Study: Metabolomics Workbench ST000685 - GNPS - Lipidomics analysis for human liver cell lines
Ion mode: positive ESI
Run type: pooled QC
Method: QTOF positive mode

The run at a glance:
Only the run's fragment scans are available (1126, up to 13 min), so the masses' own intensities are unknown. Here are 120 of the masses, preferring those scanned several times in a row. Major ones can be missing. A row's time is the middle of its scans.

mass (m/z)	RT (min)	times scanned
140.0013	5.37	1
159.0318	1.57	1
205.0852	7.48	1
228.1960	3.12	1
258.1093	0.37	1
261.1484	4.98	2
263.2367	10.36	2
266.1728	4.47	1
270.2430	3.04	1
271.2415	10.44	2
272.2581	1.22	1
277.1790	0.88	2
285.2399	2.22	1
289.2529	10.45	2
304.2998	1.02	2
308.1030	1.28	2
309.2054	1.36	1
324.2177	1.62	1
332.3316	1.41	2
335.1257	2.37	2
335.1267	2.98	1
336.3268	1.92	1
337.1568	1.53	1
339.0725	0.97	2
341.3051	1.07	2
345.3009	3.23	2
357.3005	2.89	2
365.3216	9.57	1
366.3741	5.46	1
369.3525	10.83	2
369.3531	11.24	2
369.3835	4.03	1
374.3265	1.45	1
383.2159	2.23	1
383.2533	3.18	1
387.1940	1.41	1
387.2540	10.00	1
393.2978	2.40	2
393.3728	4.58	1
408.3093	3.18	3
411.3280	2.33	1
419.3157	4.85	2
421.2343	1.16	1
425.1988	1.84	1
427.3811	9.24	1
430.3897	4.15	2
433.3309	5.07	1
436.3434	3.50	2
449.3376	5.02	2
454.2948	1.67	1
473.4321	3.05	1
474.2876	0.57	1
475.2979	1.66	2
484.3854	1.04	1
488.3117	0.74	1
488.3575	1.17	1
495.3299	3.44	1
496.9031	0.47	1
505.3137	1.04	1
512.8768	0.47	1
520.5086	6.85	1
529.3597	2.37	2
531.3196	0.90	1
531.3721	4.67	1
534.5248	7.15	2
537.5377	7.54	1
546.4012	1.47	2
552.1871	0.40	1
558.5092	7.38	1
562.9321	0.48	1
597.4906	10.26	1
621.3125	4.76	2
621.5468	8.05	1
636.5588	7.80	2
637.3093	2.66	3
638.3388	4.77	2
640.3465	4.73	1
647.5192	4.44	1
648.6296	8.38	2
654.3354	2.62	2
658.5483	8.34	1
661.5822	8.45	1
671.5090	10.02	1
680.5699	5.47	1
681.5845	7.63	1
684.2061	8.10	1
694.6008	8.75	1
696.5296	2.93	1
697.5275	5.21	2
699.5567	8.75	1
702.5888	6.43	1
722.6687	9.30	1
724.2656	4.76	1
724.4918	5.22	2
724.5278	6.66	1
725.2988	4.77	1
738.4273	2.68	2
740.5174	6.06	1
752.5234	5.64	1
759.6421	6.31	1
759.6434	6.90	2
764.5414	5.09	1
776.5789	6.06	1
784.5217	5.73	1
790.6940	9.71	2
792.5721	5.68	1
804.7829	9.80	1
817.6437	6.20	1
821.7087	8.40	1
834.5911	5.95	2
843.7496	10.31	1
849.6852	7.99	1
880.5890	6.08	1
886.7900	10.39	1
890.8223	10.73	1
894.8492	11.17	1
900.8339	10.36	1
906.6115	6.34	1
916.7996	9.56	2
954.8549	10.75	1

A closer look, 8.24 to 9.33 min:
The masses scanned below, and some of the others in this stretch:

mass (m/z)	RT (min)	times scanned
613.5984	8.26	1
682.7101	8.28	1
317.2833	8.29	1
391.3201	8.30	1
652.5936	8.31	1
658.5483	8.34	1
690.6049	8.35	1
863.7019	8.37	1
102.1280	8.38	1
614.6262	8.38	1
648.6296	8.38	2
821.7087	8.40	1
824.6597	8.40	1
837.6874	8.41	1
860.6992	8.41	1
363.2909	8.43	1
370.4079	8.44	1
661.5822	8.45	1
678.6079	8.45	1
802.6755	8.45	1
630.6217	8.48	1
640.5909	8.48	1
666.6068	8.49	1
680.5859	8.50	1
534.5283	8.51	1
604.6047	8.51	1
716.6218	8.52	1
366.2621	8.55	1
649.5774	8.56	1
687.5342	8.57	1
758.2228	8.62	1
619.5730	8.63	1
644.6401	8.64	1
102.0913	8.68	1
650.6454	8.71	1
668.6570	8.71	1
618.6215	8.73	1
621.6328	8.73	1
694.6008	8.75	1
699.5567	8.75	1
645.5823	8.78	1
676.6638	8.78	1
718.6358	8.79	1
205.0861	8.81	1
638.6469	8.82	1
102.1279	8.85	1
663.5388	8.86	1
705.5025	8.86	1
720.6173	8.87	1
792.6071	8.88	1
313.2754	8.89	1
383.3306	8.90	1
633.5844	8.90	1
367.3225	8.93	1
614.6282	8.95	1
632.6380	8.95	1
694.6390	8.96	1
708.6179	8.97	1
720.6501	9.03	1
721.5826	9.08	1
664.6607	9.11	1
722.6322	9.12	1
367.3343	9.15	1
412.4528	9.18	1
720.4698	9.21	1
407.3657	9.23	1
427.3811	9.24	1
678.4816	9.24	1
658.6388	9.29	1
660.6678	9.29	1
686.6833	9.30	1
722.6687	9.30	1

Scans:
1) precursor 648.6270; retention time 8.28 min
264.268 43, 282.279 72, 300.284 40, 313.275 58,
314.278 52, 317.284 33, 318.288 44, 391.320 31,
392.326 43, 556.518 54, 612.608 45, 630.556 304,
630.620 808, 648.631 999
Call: Likely formula C42H81NO3 ([M+H]+, ion C42H82NO3+). A better scan would help confirm this. Confidence 0.77.

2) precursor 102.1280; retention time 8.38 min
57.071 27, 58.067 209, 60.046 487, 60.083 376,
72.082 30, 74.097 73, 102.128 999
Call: Tentative composition C6H16N+.

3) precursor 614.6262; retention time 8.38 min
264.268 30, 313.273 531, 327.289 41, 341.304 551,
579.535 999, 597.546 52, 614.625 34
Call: Tentative composition C42H80NO+. This ion alone may not settle the call. Much of the strong signal is not assigned to this ion.

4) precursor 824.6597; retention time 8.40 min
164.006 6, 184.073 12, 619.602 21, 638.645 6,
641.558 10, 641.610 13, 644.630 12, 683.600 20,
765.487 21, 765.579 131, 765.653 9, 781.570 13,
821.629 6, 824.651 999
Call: A weak lead: PC O-38:1, C46H92NO7P, [M+Na]+. This ion alone may not settle the call. Confidence 0.63.

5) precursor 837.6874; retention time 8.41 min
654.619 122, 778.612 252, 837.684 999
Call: Likely the lipid SM 42:1;O2 (C47H95N2O6P, [M+Na]+). Confidence 0.84.

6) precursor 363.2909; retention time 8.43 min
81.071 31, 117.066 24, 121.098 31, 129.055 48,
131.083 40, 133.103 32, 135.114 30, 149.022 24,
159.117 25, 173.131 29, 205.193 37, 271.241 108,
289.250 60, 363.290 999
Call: Tentative composition C23H39O3+. Confidence 0.82.

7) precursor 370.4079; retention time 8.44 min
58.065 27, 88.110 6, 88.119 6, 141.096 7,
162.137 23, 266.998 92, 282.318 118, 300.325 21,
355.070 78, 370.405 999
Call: Ion formula C24H52NO+; adduct and structure open. A better scan would help confirm this.

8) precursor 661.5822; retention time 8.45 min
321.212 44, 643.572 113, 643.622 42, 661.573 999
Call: Tentative composition C42H77O5+. This ion alone may not settle the call.

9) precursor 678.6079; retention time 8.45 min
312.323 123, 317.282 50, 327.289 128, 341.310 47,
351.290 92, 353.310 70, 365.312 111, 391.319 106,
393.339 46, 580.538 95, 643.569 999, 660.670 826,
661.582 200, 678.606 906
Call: Likely formula C42H76O5 ([M+NH4]+, ion C42H80NO5+). Confidence 0.84. Likely class: Glycerolipids.

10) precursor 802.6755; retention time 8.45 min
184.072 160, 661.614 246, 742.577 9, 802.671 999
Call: Comes out with scan 4, and the two masses fit one molecule, C46H92NO7P, as [M+Na]+ there and [M+H]+ here. Level 3: PC O-38:1 | C46H92NO7P | [M+H]+.

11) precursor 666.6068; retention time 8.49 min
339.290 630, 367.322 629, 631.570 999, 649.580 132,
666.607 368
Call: Level 3: DG 18:1_20:1 | C41H76O5 | [M+NH4]+. Double-bond positions are not determined.

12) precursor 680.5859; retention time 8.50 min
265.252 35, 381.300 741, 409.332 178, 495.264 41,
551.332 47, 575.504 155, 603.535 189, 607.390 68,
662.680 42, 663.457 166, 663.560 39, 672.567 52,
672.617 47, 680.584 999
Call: Likely formula C41H74O6 ([M+NH4]+, ion C41H78NO6+). Confidence 0.90. Likely class: Glycerolipids.

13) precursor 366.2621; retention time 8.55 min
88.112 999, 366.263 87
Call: Tentative composition C21H36NO4+. Confidence 0.85.

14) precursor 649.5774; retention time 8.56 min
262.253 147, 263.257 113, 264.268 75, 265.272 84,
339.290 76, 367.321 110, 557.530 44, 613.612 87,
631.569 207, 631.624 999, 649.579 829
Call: Appears at about the same time as scan 11, and together they fit one molecule, C41H76O5, as [M+NH4]+ there and [M+H]+ here. That would make the ion C41H77O5+.

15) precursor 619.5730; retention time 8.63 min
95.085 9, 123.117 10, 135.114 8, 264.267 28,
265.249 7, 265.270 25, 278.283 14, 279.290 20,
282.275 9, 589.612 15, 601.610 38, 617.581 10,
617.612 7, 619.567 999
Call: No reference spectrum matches. No confident formula. Fragments with one fitting formula: 123.117 C9H15+, 95.085 C7H11+.

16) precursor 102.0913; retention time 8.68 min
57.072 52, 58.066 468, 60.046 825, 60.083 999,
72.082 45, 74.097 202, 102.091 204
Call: Tentative composition C5H12NO+.

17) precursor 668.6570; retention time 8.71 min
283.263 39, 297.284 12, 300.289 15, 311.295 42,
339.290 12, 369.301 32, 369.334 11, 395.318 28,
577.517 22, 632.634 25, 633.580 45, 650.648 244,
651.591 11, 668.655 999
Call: A weak lead: Cer 42:0;O3, C42H85NO4, [M+H]+. Confidence 0.60.

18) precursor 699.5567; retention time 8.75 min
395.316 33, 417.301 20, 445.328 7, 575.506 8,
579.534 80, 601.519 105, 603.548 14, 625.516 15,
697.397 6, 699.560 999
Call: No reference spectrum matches. Formula candidates: C44H75O6+, score 0.30.

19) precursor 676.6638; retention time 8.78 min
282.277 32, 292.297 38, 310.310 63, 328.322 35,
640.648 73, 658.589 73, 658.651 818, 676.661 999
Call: A weak lead: Cer 44:2;O2, C44H85NO3, [M+H]+. Confidence 0.94.

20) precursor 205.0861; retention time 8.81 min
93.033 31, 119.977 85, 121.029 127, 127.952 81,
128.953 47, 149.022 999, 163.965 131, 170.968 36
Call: Likely Monobutyl phthalate, CCCCOC(=O)c1ccccc1C(=O)O or a close isomer (C12H14O4, [M+H-H2O]+). Confidence 0.83. Likely class: Benzene and substituted derivatives.
Chance of each structure for C12H14O4 [M+H-H2O]+:
Monobutyl phthalate, CCCCOC(=O)c1ccccc1C(=O)O: 0.39
other: 0.61

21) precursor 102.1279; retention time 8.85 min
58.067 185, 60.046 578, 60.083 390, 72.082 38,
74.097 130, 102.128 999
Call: Tentative composition C6H16N+.

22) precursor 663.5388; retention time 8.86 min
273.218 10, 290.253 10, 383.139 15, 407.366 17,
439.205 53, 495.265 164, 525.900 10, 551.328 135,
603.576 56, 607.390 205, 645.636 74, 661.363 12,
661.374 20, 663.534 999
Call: Tentative composition C39H76KO5+. This ion alone may not settle the call.

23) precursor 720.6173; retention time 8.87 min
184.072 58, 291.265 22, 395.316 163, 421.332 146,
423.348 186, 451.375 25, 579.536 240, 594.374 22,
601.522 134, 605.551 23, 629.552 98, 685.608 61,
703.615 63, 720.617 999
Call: Tentative composition C44H82NO6+. Confidence 0.77.

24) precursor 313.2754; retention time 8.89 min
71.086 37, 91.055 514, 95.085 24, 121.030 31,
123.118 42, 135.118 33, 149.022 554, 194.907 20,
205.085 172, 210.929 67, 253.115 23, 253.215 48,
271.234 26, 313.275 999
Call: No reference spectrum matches. No confident formula. Fragments with one fitting formula: 91.055 C7H7+, 71.086 C5H11+. Often a marker: 91.055 (benzyl or tropylium); isomers are possible.

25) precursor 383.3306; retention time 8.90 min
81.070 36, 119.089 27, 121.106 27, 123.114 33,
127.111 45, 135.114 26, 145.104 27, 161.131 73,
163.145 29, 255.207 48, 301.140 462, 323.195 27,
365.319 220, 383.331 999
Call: Tentative composition C27H43O+.

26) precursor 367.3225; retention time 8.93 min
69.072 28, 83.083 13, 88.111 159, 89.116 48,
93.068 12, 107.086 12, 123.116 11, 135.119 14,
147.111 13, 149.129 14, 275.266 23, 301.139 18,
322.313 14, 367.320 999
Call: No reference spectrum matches. No confident formula. Fragments with one fitting formula: 147.111 C6H15N2O2+, 107.086 C8H11+, 88.111 C5H14N+.

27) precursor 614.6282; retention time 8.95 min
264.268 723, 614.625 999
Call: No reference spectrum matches. Formula candidates: C42H80NO+, score 0.11.

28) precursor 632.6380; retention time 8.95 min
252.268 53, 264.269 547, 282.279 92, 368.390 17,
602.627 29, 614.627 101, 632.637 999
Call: Cer 18:1;O2/24:0, C42H83NO3, [M+H-H2O]+; ceramide by its class-specific fragments.

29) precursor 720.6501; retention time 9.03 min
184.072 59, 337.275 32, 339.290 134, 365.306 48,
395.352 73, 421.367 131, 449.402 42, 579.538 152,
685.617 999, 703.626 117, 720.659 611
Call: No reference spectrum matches. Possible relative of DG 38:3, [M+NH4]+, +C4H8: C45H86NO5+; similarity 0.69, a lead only. Formula candidates: C45H86NO5+, score 0.75. Top candidate: [M+NH4]+ of C45H82O5.

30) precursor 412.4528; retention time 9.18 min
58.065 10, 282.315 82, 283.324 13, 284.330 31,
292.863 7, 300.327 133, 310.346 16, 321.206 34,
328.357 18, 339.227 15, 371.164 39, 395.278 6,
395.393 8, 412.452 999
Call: Likely formula C27H58NO ([M]+, ion C27H58NO+). Confidence 0.87.

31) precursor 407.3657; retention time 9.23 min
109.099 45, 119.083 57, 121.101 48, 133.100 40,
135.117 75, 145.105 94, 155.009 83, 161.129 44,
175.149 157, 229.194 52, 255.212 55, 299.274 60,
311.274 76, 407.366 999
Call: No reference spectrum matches. No confident formula. Fragments with one fitting formula: 135.117 C10H15+, 121.101 C9H13+.

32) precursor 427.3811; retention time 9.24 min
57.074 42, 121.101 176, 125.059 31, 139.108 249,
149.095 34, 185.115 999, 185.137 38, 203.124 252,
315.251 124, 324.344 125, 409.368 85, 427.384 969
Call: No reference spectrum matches. Formula candidates: C26H51O4+, score 0.91. Top candidate: [M+H]+ of C26H50O4. Fragments with one fitting formula: 121.101 C9H13+.

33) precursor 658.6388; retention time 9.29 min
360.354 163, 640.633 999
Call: Likely inorganic or metal-containing ion. A better scan would help confirm this. Confidence 0.76.

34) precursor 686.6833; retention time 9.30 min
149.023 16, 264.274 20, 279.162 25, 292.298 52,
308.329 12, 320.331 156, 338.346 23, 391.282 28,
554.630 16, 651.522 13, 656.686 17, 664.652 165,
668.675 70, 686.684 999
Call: Tentative composition C46H88NO2+.

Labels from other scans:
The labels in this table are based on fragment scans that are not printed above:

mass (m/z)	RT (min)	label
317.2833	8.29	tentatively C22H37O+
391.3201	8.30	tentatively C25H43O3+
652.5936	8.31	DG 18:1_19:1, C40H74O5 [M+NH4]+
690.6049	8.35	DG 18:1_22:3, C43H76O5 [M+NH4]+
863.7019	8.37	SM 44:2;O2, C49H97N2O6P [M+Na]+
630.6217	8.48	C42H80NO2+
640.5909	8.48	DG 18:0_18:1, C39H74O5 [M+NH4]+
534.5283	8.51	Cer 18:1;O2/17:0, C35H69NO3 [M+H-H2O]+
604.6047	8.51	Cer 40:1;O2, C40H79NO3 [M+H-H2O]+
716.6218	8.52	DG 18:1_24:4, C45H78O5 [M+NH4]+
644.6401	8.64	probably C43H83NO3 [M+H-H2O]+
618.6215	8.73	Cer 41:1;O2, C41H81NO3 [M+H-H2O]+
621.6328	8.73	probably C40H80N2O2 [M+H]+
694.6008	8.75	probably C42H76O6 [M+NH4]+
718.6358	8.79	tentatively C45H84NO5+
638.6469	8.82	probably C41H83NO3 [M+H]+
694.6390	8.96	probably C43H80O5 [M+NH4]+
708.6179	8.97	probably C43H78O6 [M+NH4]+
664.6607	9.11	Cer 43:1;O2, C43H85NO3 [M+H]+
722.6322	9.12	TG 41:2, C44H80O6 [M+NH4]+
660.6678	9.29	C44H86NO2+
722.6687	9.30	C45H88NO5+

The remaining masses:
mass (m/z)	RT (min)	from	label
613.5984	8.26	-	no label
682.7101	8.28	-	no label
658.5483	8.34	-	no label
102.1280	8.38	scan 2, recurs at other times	tentatively C6H16N+ (perhaps background, or a peak's tail)
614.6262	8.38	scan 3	tentatively C42H80NO+ (the spectrum may be mixed)
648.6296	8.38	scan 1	probably C42H81NO3 [M+H]+
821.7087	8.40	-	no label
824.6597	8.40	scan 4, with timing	probably [M+Na]+ of the molecule that gives 802.6755 (PC O-38:1)
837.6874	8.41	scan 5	likely SM 42:1;O2, C47H95N2O6P [M+Na]+
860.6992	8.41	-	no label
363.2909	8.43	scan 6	tentatively C23H39O3+
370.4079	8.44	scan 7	probably C24H52NO+
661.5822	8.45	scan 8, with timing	probably [M+H]+ of the molecule that gives 678.6079 (C42H76O5)
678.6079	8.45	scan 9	probably C42H76O5 [M+NH4]+
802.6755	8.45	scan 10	PC O-38:1, C46H92NO7P [M+H]+
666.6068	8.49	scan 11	DG 18:1_20:1, C41H76O5 [M+NH4]+
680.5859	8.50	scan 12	probably C41H74O6 [M+NH4]+
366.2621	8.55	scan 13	tentatively C21H36NO4+
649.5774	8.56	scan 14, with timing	probably [M+H]+ of the molecule that gives 666.6068 (DG 18:1_20:1)
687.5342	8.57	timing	probably [M+K]+ of the molecule that gives 666.6068 (DG 18:1_20:1)
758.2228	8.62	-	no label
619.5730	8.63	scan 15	no label
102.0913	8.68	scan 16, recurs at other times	tentatively C5H12NO+ (perhaps background, or a peak's tail)
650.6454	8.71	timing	probably [M+H-H2O]+ of the molecule that gives 668.6570 (tentatively Cer 42:0;O3)
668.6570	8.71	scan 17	tentatively Cer 42:0;O3, C42H85NO4 [M+H]+
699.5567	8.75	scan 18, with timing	probably [M+Na]+ of the molecule that gives 694.6008 (C42H76O6)
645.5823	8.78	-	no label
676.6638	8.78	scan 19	tentatively Cer 44:2;O2, C44H85NO3 [M+H]+
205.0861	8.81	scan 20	likely Monobutyl phthalate or an isomer, C12H14O4 [M+H-H2O]+, usually a lab contaminant
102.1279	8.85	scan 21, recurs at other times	tentatively C6H16N+ (perhaps background, or a peak's tail)
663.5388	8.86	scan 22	tentatively C39H76KO5+
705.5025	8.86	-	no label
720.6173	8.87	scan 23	tentatively C44H82NO6+
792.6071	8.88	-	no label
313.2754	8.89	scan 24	no label
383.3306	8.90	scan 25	tentatively C27H43O+
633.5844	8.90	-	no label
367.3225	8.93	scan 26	no label
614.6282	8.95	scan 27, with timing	probably [M+H-2H2O]+ of the molecule that gives 632.6380 (Cer 18:1;O2/24:0)
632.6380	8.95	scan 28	Cer 18:1;O2/24:0, C42H83NO3 [M+H-H2O]+
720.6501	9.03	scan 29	no label
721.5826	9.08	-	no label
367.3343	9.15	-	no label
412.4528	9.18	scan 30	probably C27H58NO [M]+
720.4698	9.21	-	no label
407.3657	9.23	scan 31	no label
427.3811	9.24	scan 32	no label
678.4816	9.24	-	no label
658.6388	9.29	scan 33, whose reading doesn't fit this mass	no label
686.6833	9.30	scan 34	tentatively C46H88NO2+

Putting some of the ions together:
- At 8.45 min, 2 masses probably come from one molecule, C42H76O5: 678.6079 [M+NH4]+ and 661.5822 [M+H]+.
- At 8.45 min, 2 masses probably come from one molecule, PC O-38:1 (C46H92NO7P): 802.6755 [M+H]+ and 824.6597 [M+Na]+.
- At 8.49 min, 3 masses probably come from one molecule, DG 18:1_20:1 (C41H76O5): 666.6068 [M+NH4]+, 649.5774 [M+H]+ and 687.5342 [M+K]+.
- At 8.71 min, 2 masses probably come from one molecule, tentatively Cer 42:0;O3 (C42H85NO4): 668.6570 [M+H]+ and 650.6454 [M+H-H2O]+.
- At 8.75 min, 2 masses probably come from one molecule, C42H76O6: 694.6008 [M+NH4]+ and 699.5567 [M+Na]+.
- At 8.95 min, 2 masses probably come from one molecule, Cer 18:1;O2/24:0 (C42H83NO3): 632.6380 [M+H-H2O]+ and 614.6282 [M+H-2H2O]+.